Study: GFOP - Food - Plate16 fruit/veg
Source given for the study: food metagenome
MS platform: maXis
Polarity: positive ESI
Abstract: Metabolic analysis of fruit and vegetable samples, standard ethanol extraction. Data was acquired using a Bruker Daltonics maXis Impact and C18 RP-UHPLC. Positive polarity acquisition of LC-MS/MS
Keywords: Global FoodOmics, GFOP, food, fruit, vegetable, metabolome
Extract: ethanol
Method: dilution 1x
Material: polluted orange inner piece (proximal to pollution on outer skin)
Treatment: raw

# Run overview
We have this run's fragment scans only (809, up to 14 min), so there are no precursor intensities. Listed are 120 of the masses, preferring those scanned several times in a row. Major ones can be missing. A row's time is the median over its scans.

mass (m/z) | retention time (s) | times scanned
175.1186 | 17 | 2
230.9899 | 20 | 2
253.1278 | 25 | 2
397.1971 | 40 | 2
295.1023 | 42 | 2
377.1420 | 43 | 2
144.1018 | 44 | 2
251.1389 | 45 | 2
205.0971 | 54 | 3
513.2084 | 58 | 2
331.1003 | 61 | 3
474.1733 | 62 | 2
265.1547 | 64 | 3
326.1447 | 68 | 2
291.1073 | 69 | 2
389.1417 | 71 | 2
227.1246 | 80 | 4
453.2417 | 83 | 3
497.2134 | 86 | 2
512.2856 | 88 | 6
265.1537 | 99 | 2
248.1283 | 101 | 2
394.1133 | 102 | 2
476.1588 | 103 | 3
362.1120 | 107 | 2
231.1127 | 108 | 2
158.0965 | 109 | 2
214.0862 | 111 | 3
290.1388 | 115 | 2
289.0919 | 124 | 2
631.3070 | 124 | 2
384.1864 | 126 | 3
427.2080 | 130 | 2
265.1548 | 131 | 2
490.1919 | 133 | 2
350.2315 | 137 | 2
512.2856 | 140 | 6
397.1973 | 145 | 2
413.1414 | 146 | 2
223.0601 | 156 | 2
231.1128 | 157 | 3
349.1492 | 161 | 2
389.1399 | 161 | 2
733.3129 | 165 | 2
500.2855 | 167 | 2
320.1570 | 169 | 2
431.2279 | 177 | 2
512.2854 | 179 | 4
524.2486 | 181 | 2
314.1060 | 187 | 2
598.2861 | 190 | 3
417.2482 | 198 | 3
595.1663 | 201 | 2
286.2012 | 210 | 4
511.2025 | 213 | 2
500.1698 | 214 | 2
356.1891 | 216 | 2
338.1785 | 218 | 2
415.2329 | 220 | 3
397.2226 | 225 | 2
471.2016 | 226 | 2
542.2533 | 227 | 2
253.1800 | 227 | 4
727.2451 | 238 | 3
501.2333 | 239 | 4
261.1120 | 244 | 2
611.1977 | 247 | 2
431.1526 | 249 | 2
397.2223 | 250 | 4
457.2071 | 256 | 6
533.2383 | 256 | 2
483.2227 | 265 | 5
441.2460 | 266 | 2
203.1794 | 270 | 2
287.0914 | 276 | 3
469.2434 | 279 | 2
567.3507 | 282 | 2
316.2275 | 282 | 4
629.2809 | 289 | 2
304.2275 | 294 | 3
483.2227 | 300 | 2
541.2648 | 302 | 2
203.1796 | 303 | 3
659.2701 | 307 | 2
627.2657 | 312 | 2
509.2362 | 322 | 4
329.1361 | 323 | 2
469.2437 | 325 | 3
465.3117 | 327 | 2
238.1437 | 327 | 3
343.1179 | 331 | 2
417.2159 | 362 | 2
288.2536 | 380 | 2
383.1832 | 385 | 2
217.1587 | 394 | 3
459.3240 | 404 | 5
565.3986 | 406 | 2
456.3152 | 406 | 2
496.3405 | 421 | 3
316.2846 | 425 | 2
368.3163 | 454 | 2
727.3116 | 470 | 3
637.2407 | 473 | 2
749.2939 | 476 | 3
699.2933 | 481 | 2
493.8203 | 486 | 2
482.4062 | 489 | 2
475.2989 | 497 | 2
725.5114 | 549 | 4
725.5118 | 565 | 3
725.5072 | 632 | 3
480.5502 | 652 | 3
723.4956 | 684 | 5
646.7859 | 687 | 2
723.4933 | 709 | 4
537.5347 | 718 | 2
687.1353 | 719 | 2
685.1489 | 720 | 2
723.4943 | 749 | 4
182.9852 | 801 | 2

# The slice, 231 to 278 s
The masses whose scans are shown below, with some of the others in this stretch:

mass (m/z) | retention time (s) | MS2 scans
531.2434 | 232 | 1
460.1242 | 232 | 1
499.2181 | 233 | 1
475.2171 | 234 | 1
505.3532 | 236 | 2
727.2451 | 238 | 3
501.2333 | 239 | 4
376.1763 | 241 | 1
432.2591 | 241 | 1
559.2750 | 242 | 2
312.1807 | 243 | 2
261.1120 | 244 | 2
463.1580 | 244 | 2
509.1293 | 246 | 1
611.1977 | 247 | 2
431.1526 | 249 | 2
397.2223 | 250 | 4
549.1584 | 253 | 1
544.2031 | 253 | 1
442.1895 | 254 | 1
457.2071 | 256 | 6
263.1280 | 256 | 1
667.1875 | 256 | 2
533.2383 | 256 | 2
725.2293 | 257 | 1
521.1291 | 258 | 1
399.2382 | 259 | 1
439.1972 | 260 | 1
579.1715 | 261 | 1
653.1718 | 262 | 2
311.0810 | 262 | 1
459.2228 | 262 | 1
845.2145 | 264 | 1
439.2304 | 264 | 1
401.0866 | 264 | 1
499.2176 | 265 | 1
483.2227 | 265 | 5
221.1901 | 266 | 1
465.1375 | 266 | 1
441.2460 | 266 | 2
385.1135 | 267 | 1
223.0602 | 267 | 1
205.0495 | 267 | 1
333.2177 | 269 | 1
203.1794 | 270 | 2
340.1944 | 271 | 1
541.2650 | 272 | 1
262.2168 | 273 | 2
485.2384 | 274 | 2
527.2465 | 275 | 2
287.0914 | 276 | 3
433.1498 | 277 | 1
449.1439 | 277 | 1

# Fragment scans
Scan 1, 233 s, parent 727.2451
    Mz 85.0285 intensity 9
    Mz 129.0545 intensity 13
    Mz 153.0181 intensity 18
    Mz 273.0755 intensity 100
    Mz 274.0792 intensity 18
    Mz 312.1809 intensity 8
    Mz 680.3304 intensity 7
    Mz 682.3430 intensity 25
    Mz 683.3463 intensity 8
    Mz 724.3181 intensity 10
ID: C33H43O18+; most likely C33H42O18 as [M+H]+. No structure assigned. Estimated probability 0.95. Likely class: Flavonoids.
Annotated peaks: m/z 85.0285 C4H5O2+ | m/z 129.0545 C6H9O3+ | m/z 153.0181 C7H5O4+ | m/z 273.0755 C15H13O5+
Candidates for C33H42O18 [M+H]+, with the chance of each: Naringin 6''-rhamnoside, CC1OC(OCC2OC(Oc3cc(O)c4c(c3)OC(c3ccc(O)cc3)CC4=O)C(OC3OC(C)C(O)C(O)C3O)C(O)C2O)C(O)C(O)C1O (0.16) | CC1OC(OC2C(OC3C(Oc4cc(O)c5c(c4)OC(c4ccc(O)cc4)CC5=O)OC(CO)C(O)C3O)OC(C)C(O)C2O)C(O)C(O)C1O (in silico) (0.04) | other (0.80)

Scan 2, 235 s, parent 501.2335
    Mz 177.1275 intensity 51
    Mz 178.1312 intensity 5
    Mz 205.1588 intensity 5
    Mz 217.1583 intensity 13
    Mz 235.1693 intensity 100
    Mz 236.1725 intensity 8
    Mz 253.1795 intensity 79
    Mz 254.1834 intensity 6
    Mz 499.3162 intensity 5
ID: C24H37O11+; most likely C24H36O11 as [M+H]+. No structure assigned. Estimated probability 0.92.
Annotated peaks: m/z 177.1275 C12H17O+ | m/z 205.1588 C14H21O+ | m/z 217.1583 C15H21O+ | m/z 235.1693 C15H23O2+ | m/z 253.1795 C15H25O3+

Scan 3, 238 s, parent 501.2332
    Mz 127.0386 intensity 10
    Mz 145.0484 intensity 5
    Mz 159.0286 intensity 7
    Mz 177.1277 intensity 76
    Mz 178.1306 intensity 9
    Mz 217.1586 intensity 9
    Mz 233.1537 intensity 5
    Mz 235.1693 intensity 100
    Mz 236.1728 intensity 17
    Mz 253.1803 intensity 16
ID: The ion is C24H37O11+. Estimated probability 0.97.
Annotated peaks: m/z 127.0386 C6H7O3+ | m/z 159.0286 C6H7O5+ | m/z 177.1277 C12H17O+ | m/z 217.1586 C15H21O+ | m/z 233.1537 C15H21O2+ | m/z 235.1693 C15H23O2+ | m/z 253.1803 C15H25O3+

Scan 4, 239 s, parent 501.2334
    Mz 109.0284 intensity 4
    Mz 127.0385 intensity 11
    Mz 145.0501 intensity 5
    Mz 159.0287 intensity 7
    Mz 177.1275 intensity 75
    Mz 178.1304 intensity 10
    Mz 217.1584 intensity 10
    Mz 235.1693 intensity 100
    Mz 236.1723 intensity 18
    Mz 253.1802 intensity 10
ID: The ion is C24H37O11+. Estimated probability 0.97.
Annotated peaks: m/z 109.0284 C6H5O2+ | m/z 127.0385 C6H7O3+ | m/z 145.0501 C6H9O4+ | m/z 159.0287 C6H7O5+ | m/z 177.1275 C12H17O+ | m/z 217.1584 C15H21O+ | m/z 235.1693 C15H23O2+ | m/z 253.1802 C15H25O3+

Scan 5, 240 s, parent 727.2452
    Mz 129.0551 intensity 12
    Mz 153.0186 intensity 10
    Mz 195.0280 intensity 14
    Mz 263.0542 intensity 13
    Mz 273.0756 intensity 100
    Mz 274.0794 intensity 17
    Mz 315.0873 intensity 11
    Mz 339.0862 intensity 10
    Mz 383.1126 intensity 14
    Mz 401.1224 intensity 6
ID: C33H43O18+; most likely C33H42O18 as [M+H]+. No structure assigned. Estimated probability 0.98.
Annotated peaks: m/z 129.0551 C6H9O3+ | m/z 153.0186 C7H5O4+ | m/z 195.0280 C9H7O5+ | m/z 263.0542 C13H11O6+ | m/z 273.0756 C15H13O5+ | m/z 339.0862 C19H15O6+ | m/z 383.1126 C21H19O7+ | m/z 401.1224 C21H21O8+
Candidates for C33H42O18 [M+H]+, with the chance of each: Naringin 6''-rhamnoside, CC1OC(OCC2OC(Oc3cc(O)c4c(c3)OC(c3ccc(O)cc3)CC4=O)C(OC3OC(C)C(O)C(O)C3O)C(O)C2O)C(O)C(O)C1O (0.16) | CC1OC(OC2C(OC3C(Oc4cc(O)c5c(c4)OC(c4ccc(O)cc4)CC5=O)OC(CO)C(O)C3O)OC(C)C(O)C2O)C(O)C(O)C1O (in silico) (0.04) | other (0.80)

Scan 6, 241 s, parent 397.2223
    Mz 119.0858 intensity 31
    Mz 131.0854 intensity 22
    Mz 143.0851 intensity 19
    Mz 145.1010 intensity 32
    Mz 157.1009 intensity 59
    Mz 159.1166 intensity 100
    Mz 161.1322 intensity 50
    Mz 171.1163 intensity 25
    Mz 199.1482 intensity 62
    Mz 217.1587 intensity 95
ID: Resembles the [M+H-H2O]+ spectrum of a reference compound (CC(=O)CCC1=C(C)C(OC2OC(CO)C(O)C(O)C2O)C(O)CC1(C)C, m/z 371.2064); the precursor differs by +C2H2. Ion formula C21H33O7+. The link is tentative.
Annotated peaks: m/z 119.0858 C9H11+ | m/z 131.0854 C10H11+ | m/z 143.0851 C11H11+ | m/z 145.1010 C11H13+ | m/z 157.1009 C12H13+ | m/z 159.1166 C12H15+ | m/z 161.1322 C12H17+ | m/z 171.1163 C13H15+ | m/z 199.1482 C15H19+ | m/z 217.1587 C15H21O+

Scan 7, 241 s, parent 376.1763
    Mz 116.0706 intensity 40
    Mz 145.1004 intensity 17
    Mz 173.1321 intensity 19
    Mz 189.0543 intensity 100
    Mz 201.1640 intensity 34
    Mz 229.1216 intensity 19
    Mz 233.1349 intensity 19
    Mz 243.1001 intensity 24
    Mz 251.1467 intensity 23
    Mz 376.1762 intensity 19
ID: C20H26NO6+; most likely C20H25NO6 as [M+H]+. No structure assigned. A better scan would help confirm this. Estimated probability 0.88.
Annotated peaks: m/z 116.0706 C5H10NO2+ | m/z 145.1004 C11H13+ | m/z 173.1321 C13H17+ | m/z 189.0543 C11H9O3+ | m/z 201.1640 C15H21+ | m/z 229.1216 C15H17O2+ | m/z 376.1762 C20H26NO6+ precursor

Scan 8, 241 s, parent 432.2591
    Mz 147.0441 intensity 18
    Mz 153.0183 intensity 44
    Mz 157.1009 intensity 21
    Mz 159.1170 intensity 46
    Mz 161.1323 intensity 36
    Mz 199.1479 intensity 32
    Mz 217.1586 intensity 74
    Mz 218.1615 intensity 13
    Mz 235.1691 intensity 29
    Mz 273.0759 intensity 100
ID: C21H38NO8+; most likely C21H34O8 as [M+NH4]+. No structure assigned. Estimated probability 0.99.
Annotated peaks: m/z 147.0441 C9H7O2+ | m/z 153.0183 C7H5O4+ | m/z 157.1009 C12H13+ | m/z 159.1170 C12H15+ | m/z 161.1323 C12H17+ | m/z 199.1479 C15H19+ | m/z 217.1586 C15H21O+ | m/z 235.1691 C15H23O2+

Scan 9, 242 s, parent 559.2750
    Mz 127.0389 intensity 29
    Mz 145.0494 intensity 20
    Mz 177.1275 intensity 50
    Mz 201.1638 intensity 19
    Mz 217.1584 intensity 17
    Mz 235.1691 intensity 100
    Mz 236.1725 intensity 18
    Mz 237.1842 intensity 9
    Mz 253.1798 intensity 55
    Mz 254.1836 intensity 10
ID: C27H43O12+; most likely C27H42O12 as [M+H]+. No structure assigned. Estimated probability 0.88.
Annotated peaks: m/z 127.0389 C6H7O3+ | m/z 145.0494 C6H9O4+ | m/z 177.1275 C12H17O+ | m/z 201.1638 C15H21+ | m/z 217.1584 C15H21O+ | m/z 235.1691 C15H23O2+ | m/z 237.1842 C15H25O2+ | m/z 253.1798 C15H25O3+

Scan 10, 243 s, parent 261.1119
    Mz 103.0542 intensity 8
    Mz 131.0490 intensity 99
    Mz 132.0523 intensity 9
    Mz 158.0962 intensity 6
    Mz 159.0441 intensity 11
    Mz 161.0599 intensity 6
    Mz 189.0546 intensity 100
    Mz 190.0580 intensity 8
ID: C15H17O4+; most likely C15H16O4 as [M+H]+. No structure assigned. Estimated probability 0.74. Likely class: Coumarins and derivatives.
Annotated peaks: m/z 103.0542 C8H7+ | m/z 131.0490 C9H7O+ | m/z 159.0441 C10H7O2+ | m/z 161.0599 C10H9O2+ | m/z 189.0546 C11H9O3+ (C4H8O lost)
Candidates, with the chance of each: Meranzin, COc1ccc2ccc(=O)oc2c1CC(O)C(C)(C)O as [M+H-H2O]+ (0.13) | Isomeranzin, COc1ccc2ccc(=O)oc2c1CC(=O)C(C)C as [M+H]+ (0.09) | Meranzin, COc1ccc2ccc(=O)oc2c1CC1OC1(C)C as [M+H]+ (0.08) | other (0.70)

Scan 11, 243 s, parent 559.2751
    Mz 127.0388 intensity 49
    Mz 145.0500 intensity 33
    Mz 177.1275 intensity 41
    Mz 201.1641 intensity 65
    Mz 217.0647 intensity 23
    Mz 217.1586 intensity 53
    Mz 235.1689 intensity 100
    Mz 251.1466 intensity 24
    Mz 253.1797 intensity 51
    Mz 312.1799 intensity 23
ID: C27H43O12+; most likely C27H42O12 as [M+H]+. No structure assigned. Estimated probability 0.85.
Annotated peaks: m/z 127.0388 C6H7O3+ | m/z 145.0500 C6H9O4+ | m/z 177.1275 C12H17O+ | m/z 201.1641 C15H21+ | m/z 217.0647 C16H9O+ | m/z 217.1586 C15H21O+ | m/z 235.1689 C15H23O2+ | m/z 253.1797 C15H25O3+

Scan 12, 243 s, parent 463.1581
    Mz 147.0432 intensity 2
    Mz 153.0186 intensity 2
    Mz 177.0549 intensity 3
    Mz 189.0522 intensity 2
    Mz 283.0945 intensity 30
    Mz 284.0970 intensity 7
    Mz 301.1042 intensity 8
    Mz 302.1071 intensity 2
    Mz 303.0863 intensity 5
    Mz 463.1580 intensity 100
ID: C21H28NaO10+; most likely C21H28O10 as [M+Na]+. No structure assigned. Estimated probability 0.93.
Annotated peaks: m/z 147.0432 C9H7O2+ | m/z 153.0186 C7H5O4+ | m/z 177.0549 C10H9O3+ | m/z 189.0522 C9H10NaO3+ | m/z 283.0945 C15H16NaO4+ | m/z 301.1042 C15H18NaO5+ | m/z 303.0863 C16H15O6+ | m/z 463.1580 C21H28NaO10+ precursor
Candidates for C21H28O10 [M+Na]+, with the chance of each: COc1ccc2ccc(=O)oc2c1CC(O)C(C)(C)OC1OC(CO)C(O)C(O)C1O (0.17) | other (0.83)

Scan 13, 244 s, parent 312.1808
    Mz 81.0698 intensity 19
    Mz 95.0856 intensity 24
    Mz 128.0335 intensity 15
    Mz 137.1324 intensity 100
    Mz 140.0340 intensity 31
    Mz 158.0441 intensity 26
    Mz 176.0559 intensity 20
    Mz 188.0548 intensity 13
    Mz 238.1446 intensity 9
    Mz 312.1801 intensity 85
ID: C16H26NO5+; most likely C16H25NO5 as [M+H]+. No structure assigned. Estimated probability 0.75.
Annotated peaks: m/z 81.0698 C6H9+ | m/z 95.0856 C7H11+ | m/z 128.0335 C5H6NO3+ | m/z 137.1324 C10H17+ | m/z 140.0340 C6H6NO3+ | m/z 158.0441 C6H8NO4+ | m/z 176.0559 C6H10NO5+ | m/z 188.0548 C7H10NO5+ | m/z 312.1801 C16H26NO5+ precursor

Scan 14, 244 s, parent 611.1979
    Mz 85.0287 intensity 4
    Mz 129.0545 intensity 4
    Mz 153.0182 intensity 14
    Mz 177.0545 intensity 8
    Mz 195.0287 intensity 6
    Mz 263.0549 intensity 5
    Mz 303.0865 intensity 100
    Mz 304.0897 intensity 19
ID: [M+H]+ of C28H34O15; a weak lead is Hesperidin, COc1ccc(C2CC(=O)c3c(O)cc(OC4OC(COC5OC(C)C(O)C(O)C5O)C(O)C(O)C4O)cc3O2)cc1O or something close to it. Estimated probability 0.52. Likely class: Flavonoids.
Annotated peaks: m/z 85.0287 C4H5O2+ | m/z 129.0545 C6H9O3+ | m/z 153.0182 C7H5O4+ | m/z 177.0545 C10H9O3+ | m/z 195.0287 C9H7O5+ | m/z 263.0549 C13H11O6+ | m/z 303.0865 C16H15O6+

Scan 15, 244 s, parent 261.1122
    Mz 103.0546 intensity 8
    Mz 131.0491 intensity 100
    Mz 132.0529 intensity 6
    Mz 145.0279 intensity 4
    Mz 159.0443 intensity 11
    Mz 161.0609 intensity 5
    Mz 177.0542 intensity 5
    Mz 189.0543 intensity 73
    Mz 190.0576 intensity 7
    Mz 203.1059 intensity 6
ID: C15H17O4+; most likely C15H16O4 as [M+H]+. No structure assigned. Estimated probability 0.73. Likely class: Coumarins and derivatives.
Annotated peaks: m/z 103.0546 C8H7+ | m/z 131.0491 C9H7O+ | m/z 145.0279 C9H5O2+ | m/z 159.0443 C10H7O2+ | m/z 177.0542 C10H9O3+ (C5H8O lost) | m/z 189.0543 C11H9O3+ (C4H8O lost) | m/z 203.1059 C13H15O2+ (C2H2O2 lost)
Candidates, with the chance of each: Meranzin, COc1ccc2ccc(=O)oc2c1CC(O)C(C)(C)O as [M+H-H2O]+ (0.13) | Isomeranzin, COc1ccc2ccc(=O)oc2c1CC(=O)C(C)C as [M+H]+ (0.09) | Meranzin, COc1ccc2ccc(=O)oc2c1CC1OC1(C)C as [M+H]+ (0.08) | other (0.70)

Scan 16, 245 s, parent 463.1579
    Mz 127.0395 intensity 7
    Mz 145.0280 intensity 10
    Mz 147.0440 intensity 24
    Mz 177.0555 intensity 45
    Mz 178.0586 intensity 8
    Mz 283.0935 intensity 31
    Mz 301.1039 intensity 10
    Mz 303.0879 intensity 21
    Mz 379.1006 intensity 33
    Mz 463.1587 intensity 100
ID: C21H28NaO10+; most likely C21H28O10 as [M+Na]+. No structure assigned. A better scan would help confirm this. Estimated probability 0.90.
Annotated peaks: m/z 127.0395 C6H7O3+ | m/z 145.0280 C9H5O2+ | m/z 147.0440 C9H7O2+ | m/z 177.0555 C10H9O3+ | m/z 283.0935 C15H16NaO4+ | m/z 301.1039 C15H18NaO5+ | m/z 379.1006 C16H20NaO9+ (C5H8O lost) | m/z 463.1587 C21H28NaO10+ precursor
Candidates for C21H28O10 [M+Na]+, with the chance of each: COc1ccc2ccc(=O)oc2c1CC(O)C(C)(C)OC1OC(CO)C(O)C(O)C1O (0.14) | other (0.86)

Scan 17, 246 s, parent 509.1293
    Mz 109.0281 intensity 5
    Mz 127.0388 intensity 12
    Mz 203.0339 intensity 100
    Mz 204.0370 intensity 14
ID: [M+H]+ of C23H24O13; a weak lead is CC(O)(CC(=O)O)CC(=O)OCC1OC(Oc2c3ccoc3cc3oc(=O)ccc23)C(O)C(O)C1O or something close to it. Estimated probability 0.70.
Annotated peaks: m/z 109.0281 C6H5O2+ | m/z 127.0388 C6H7O3+ | m/z 203.0339 C11H7O4+

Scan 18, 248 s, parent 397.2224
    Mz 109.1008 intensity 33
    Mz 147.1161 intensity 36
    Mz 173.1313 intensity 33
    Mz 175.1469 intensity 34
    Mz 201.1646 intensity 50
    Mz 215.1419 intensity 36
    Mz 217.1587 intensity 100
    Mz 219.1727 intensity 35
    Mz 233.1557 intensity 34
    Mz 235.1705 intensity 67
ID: C21H33O7+; most likely C21H32O7 as [M+H]+. No structure assigned. Estimated probability 0.90. Likely class: Prenol lipids.
Annotated peaks: m/z 109.1008 C8H13+ | m/z 147.1161 C11H15+ | m/z 201.1646 C15H21+ | m/z 215.1419 C15H19O+ | m/z 217.1587 C15H21O+
Candidates for C21H32O7 [M+H]+, with the chance of each: CC1CCC23CCC(OC4OC(CO)C(O)C(O)C4O)C12C(C=O)=CC3(C)C (0.10) | other (0.90)

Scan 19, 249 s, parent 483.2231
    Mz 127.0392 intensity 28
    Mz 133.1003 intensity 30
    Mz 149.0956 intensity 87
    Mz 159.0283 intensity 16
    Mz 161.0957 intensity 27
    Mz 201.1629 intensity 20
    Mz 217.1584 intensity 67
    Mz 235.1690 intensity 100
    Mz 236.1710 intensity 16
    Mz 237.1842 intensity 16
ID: The ion is C24H35O10+. Estimated probability 0.98.
Annotated peaks: m/z 127.0392 C6H7O3+ | m/z 133.1003 C10H13+ | m/z 149.0956 C10H13O+ | m/z 159.0283 C6H7O5+ | m/z 161.0957 C11H13O+ | m/z 201.1629 C15H21+ | m/z 217.1584 C15H21O+ | m/z 235.1690 C15H23O2+ | m/z 237.1842 C15H25O2+

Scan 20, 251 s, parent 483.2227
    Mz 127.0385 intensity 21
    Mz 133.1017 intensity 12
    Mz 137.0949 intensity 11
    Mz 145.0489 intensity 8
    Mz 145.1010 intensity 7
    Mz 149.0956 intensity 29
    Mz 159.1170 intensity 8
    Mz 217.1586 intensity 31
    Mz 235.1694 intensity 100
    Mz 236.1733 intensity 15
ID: The ion is C24H35O10+. Estimated probability 0.98.
Annotated peaks: m/z 127.0385 C6H7O3+ | m/z 133.1017 C10H13+ | m/z 145.0489 C6H9O4+ | m/z 145.1010 C11H13+ | m/z 149.0956 C10H13O+ | m/z 159.1170 C12H15+ | m/z 217.1586 C15H21O+ | m/z 235.1694 C15H23O2+

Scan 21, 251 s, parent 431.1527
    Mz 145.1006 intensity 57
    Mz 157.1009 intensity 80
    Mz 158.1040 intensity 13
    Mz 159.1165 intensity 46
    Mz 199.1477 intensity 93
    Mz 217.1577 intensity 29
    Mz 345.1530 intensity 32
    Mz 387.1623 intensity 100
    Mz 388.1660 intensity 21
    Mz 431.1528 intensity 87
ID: C17H28NaO11+; most likely C17H28O11 as [M+Na]+. No structure assigned. A better scan would help confirm this. Estimated probability 0.90.
Annotated peaks: m/z 145.1006 C11H13+ | m/z 157.1009 C12H13+ | m/z 159.1165 C12H15+ | m/z 199.1477 C15H19+ | m/z 217.1577 C15H21O+ | m/z 345.1530 C16H25O8+ (CH3NaO3 lost) | m/z 387.1623 C16H28NaO9+ (CO2 lost) | m/z 431.1528 C17H28NaO11+ precursor

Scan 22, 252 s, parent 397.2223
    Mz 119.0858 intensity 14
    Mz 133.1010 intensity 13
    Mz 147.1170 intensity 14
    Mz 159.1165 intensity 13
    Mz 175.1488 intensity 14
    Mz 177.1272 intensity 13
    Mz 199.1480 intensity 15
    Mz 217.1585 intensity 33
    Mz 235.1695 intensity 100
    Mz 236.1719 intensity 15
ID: C21H33O7+; most likely C21H32O7 as [M+H]+. No structure assigned. Estimated probability 0.97.
Annotated peaks: m/z 119.0858 C9H11+ | m/z 133.1010 C10H13+ | m/z 147.1170 C11H15+ | m/z 159.1165 C12H15+ | m/z 175.1488 C13H19+ | m/z 177.1272 C12H17O+ | m/z 199.1480 C15H19+ | m/z 217.1585 C15H21O+ | m/z 235.1695 C15H23O2+

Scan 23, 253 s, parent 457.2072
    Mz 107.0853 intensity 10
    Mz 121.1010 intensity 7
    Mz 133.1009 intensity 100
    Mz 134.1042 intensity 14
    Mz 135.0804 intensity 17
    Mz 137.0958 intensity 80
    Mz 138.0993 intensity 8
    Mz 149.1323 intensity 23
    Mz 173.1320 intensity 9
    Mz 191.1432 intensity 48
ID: The ion is C22H33O10+. Estimated probability 1.00. Likely class: Fatty Acyls.
Annotated peaks: m/z 107.0853 C8H11+ | m/z 121.1010 C9H13+ | m/z 133.1009 C10H13+ | m/z 135.0804 C9H11O+ | m/z 137.0958 C9H13O+ | m/z 149.1323 C11H17+ | m/z 173.1320 C13H17+ | m/z 191.1432 C13H19O+

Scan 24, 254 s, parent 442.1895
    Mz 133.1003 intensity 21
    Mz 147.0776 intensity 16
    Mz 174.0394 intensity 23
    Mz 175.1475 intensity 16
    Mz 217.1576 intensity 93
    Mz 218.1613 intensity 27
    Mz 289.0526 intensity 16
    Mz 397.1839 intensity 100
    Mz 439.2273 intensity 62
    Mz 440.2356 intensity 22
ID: Unassigned.

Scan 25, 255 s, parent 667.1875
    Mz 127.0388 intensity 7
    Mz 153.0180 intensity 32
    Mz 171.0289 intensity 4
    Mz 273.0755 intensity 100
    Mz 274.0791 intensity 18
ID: Likely 6''-O-Malonylnaringin, CC1OC(OC2C(Oc3cc(O)c4c(c3)OC(c3ccc(O)cc3)CC4=O)OC(COC(=O)CC(=O)O)C(O)C2O)C(O)C(O)C1O or a close isomer (C30H34O17, [M+H]+). Estimated probability 0.72. Likely class: Flavonoids.
Annotated peaks: m/z 127.0388 C6H7O3+ | m/z 153.0180 C7H5O4+ | m/z 171.0289 C7H7O5+ | m/z 273.0755 C15H13O5+

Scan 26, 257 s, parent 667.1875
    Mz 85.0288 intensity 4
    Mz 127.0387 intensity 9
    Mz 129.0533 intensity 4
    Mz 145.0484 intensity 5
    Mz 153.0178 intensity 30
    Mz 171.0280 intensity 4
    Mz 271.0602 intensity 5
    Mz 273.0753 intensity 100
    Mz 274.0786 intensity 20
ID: Likely 6''-O-Malonylnaringin, CC1OC(OC2C(Oc3cc(O)c4c(c3)OC(c3ccc(O)cc3)CC4=O)OC(COC(=O)CC(=O)O)C(O)C2O)C(O)C(O)C1O or a close isomer (C30H34O17, [M+H]+). Estimated probability 0.71. Likely class: Flavonoids.
Annotated peaks: m/z 85.0288 C4H5O2+ | m/z 127.0387 C6H7O3+ | m/z 145.0484 C6H9O4+ | m/z 153.0178 C7H5O4+ | m/z 171.0280 C7H7O5+ | m/z 271.0602 C15H11O5+ | m/z 273.0753 C15H13O5+

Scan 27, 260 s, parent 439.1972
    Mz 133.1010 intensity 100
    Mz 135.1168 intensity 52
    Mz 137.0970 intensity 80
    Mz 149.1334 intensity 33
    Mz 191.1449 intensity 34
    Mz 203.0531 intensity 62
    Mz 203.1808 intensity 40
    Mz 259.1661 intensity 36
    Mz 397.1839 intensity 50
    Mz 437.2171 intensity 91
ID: Low-mass fragments fit 135.1168 C10H15+, 133.1010 C10H13+.

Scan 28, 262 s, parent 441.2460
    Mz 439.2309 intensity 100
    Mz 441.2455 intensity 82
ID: C21H38NaO8+; most likely C21H38O8 as [M+Na]+. No structure assigned.

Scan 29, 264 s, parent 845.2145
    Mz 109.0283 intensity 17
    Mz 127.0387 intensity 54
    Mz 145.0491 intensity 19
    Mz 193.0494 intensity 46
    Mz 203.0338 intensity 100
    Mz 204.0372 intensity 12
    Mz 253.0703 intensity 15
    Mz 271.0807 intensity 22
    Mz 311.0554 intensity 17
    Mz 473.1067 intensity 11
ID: Low-mass fragments fit 127.0387 C6H7O3+, 109.0283 C6H5O2+.

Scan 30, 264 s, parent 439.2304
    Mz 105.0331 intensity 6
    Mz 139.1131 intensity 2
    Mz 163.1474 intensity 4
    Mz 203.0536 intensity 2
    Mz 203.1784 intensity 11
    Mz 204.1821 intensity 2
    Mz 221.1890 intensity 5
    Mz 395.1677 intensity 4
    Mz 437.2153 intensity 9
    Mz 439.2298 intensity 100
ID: Best ion formula, uncertain: C21H36NaO8+. Estimated probability 0.80.
Annotated peaks: m/z 105.0331 C7H5O+ | m/z 163.1474 C12H19+ | m/z 203.1784 C15H23+ | m/z 221.1890 C15H25O+ | m/z 395.1677 C18H28NaO8+ (C3H8 lost) | m/z 439.2298 C21H36NaO8+ precursor

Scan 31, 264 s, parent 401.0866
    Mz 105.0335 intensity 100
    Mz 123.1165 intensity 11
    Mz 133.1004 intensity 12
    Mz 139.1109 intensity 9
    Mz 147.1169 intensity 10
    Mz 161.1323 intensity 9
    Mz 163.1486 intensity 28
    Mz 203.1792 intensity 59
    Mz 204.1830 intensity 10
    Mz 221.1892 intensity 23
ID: Low-mass fragments fit 161.1323 C12H17+, 147.1169 C11H15+, 123.1165 C9H15+.

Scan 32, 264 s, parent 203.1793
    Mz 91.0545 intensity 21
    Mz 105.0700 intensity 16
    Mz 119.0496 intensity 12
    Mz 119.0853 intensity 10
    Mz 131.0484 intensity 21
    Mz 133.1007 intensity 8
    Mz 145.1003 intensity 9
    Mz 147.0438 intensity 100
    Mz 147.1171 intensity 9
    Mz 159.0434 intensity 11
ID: Best ion formula, uncertain: C15H23+. Much of the strong signal is not assigned to this ion.

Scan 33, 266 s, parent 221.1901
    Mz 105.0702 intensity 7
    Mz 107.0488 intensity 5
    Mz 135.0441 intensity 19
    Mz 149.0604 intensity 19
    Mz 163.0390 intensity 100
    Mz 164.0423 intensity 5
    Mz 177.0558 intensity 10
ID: Best ion formula, uncertain: C15H25O+. Much of the strong signal is not assigned to this ion.

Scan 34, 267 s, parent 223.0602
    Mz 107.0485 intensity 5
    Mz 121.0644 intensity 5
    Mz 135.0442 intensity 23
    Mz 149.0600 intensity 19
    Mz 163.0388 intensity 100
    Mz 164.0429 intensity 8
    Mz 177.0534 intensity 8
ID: C11H11O5+; most likely C11H10O5 as [M+H]+. No structure assigned. Estimated probability 0.87.
Annotated peaks: m/z 107.0485 C7H7O+ | m/z 121.0644 C8H9O+ | m/z 135.0442 C8H7O2+ (C3H4O3 lost) | m/z 149.0600 C9H9O2+ (C2H2O3 lost) | m/z 163.0388 C9H7O3+ (C2H4O2 lost)
Candidates for C11H10O5 [M+H]+, with the chance of each: 2-(5-methoxy-3-oxo-1H-2-benzofuran-1-yl)acetic acid, COc1ccc2c(c1)C(=O)OC2CC(=O)O (0.06) | 2-(7-hydroxy-2-oxo-3,4-dihydrochromen-4-yl)acetic acid, O=C(O)CC1CC(=O)Oc2cc(O)ccc21 (0.05) | other (0.89)

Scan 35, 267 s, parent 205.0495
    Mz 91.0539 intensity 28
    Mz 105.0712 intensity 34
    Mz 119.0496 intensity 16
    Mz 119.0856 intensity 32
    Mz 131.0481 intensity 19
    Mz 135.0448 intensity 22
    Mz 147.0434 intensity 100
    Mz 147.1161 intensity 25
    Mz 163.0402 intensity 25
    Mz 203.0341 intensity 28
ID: Comes out with scan 34, and the two masses fit one molecule, C11H10O5, as [M+H]+ there and [M+H-H2O]+ here. The ion is then C11H9O4+.

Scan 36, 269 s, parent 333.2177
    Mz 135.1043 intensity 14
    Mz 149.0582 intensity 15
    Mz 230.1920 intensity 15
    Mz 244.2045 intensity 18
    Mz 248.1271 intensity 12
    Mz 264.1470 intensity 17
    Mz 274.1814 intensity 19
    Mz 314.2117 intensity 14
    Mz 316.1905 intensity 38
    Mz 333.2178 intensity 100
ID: Best ion formula, uncertain: C19H29N2O3+.

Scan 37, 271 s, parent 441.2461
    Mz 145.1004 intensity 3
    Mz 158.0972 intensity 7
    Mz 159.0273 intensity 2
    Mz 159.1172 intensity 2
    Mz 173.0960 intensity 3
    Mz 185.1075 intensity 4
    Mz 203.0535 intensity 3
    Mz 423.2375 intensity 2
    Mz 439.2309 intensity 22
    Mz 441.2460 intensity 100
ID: The ion is C21H38NaO8+. A better scan would help confirm this.

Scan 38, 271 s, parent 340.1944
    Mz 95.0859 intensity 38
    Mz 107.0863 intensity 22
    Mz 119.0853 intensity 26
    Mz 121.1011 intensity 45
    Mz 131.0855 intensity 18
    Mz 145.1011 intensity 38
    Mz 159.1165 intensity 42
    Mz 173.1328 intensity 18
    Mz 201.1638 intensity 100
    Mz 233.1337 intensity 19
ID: C18H30NO3S+; most likely C18H29NO3S as [M+H]+. No structure assigned. Estimated probability 0.86.
Annotated peaks: m/z 95.0859 C7H11+ | m/z 107.0863 C8H11+ | m/z 119.0853 C9H11+ | m/z 121.1011 C9H13+ | m/z 131.0855 C10H11+ | m/z 145.1011 C11H13+ | m/z 159.1165 C12H15+ | m/z 173.1328 C13H17+ | m/z 201.1638 C15H21+

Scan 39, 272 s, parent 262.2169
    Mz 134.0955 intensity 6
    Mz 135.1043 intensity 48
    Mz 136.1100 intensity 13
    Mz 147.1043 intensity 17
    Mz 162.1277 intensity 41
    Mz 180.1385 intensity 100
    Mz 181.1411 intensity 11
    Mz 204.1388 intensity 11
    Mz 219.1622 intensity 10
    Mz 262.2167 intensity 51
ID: C17H28NO+; most likely C17H27NO as [M+H]+. No structure assigned. Estimated probability 0.78.
Annotated peaks: m/z 134.0955 C9H12N+ | m/z 135.1043 C9H13N+• | m/z 147.1043 C10H13N+• | m/z 162.1277 C11H16N+ | m/z 180.1385 C11H18NO+ (C6H10 lost) | m/z 204.1388 C13H18NO+ (C4H10 lost) | m/z 262.2167 C17H28NO+ precursor

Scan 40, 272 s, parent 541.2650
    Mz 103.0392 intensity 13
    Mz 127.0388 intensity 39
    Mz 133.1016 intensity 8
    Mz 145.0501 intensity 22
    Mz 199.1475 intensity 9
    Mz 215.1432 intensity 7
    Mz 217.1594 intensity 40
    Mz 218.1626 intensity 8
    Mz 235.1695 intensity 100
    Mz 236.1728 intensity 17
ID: C27H41O11+; most likely C27H40O11 as [M+H]+. No structure assigned. Estimated probability 0.98.
Annotated peaks: m/z 103.0392 C4H7O3+ | m/z 127.0388 C6H7O3+ | m/z 133.1016 C10H13+ | m/z 145.0501 C6H9O4+ | m/z 199.1475 C15H19+ | m/z 215.1432 C15H19O+ | m/z 217.1594 C15H21O+ | m/z 235.1695 C15H23O2+

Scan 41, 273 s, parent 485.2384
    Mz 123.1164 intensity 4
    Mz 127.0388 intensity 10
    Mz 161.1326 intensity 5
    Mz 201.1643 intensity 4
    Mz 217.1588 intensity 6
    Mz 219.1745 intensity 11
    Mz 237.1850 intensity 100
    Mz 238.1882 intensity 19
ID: The ion is C24H37O10+. Estimated probability 0.99.
Annotated peaks: m/z 123.1164 C9H15+ | m/z 127.0388 C6H7O3+ | m/z 161.1326 C12H17+ | m/z 201.1643 C15H21+ | m/z 217.1588 C15H21O+ | m/z 219.1745 C15H23O+ | m/z 237.1850 C15H25O2+

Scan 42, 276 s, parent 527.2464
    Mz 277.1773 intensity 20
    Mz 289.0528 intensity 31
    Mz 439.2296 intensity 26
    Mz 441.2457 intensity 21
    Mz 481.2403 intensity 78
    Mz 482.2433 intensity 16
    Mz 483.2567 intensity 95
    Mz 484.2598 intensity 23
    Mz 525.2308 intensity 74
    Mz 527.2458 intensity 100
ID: C24H40NaO11+; most likely C24H40O11 as [M+Na]+. No structure assigned. Estimated probability 0.92.
Annotated peaks: m/z 277.1773 C15H26NaO3+ | m/z 289.0528 C9H14NaO9+ | m/z 439.2296 C21H36NaO8+ (C3H4O3 lost) | m/z 441.2457 C21H38NaO8+ (C3H2O3 lost) | m/z 481.2403 C23H38NaO9+ (CH2O2 lost) | m/z 483.2567 C23H40NaO9+ (CO2 lost) | m/z 527.2458 C24H40NaO11+ precursor

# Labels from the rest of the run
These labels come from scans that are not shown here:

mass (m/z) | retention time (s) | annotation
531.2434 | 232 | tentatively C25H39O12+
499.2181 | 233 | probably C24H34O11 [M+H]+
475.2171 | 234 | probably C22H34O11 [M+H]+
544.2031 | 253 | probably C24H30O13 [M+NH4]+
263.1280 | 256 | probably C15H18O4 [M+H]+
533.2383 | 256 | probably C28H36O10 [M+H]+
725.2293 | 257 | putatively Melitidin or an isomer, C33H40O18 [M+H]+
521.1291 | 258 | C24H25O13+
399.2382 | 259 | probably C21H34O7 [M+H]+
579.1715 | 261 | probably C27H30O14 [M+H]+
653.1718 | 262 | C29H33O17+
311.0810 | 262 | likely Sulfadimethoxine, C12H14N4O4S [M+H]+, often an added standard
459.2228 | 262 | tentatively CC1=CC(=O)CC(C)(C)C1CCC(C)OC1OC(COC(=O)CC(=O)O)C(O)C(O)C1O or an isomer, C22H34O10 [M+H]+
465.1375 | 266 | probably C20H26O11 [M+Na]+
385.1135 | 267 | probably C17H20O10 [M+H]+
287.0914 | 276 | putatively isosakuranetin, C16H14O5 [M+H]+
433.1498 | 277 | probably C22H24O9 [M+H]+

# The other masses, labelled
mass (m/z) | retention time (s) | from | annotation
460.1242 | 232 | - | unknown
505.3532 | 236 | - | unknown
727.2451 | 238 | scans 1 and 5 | probably C33H42O18 [M+H]+
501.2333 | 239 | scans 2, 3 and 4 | probably C24H36O11 [M+H]+
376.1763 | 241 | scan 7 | probably C20H25NO6 [M+H]+
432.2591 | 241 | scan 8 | probably C21H34O8 [M+NH4]+
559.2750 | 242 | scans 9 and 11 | probably C27H42O12 [M+H]+
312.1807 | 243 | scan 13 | probably C16H25NO5 [M+H]+
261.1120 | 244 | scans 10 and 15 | probably C15H16O4 [M+H]+
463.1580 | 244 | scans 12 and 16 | probably C21H28O10 [M+Na]+
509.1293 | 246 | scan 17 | tentatively CC(O)(CC(=O)O)CC(=O)OCC1OC(Oc2c3ccoc3cc3oc(=O)ccc23)C(O)C(O)C1O or an isomer, C23H24O13 [M+H]+
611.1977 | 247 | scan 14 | tentatively Hesperidin or an isomer, C28H34O15 [M+H]+
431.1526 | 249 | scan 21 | probably C17H28O11 [M+Na]+
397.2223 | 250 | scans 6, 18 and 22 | probably C21H32O7 [M+H]+
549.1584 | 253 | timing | probably [M+Na]+ of the molecule that gives 544.2031 (C24H30O13)
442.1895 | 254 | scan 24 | unknown
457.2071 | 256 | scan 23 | C22H33O10+
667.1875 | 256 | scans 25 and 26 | likely 6''-O-Malonylnaringin or an isomer, C30H34O17 [M+H]+
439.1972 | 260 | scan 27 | unknown
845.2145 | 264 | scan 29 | unknown
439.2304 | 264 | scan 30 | tentatively C21H36NaO8+
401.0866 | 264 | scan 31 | unknown
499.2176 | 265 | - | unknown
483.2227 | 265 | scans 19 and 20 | C24H35O10+
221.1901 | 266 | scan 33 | tentatively C15H25O+ (the spectrum may be mixed)
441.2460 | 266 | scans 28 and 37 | probably C21H38O8 [M+Na]+
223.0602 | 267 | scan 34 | probably C11H10O5 [M+H]+
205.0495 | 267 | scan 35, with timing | probably [M+H-H2O]+ of the molecule that gives 223.0602 (C11H10O5)
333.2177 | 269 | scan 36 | tentatively C19H29N2O3+
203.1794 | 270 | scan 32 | tentatively C15H23+ (the spectrum may be mixed)
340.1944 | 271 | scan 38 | probably C18H29NO3S [M+H]+
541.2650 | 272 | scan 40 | probably C27H40O11 [M+H]+
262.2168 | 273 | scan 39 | probably C17H27NO [M+H]+
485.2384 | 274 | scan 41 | C24H37O10+
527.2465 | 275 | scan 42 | probably C24H40O11 [M+Na]+
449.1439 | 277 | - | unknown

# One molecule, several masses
- At 253 s, 2 masses probably come from one molecule, C24H30O13: 544.2031 [M+NH4]+ and 549.1584 [M+Na]+.
- At 267 s, 2 masses probably come from one molecule, C11H10O5: 223.0602 [M+H]+ and 205.0495 [M+H-H2O]+.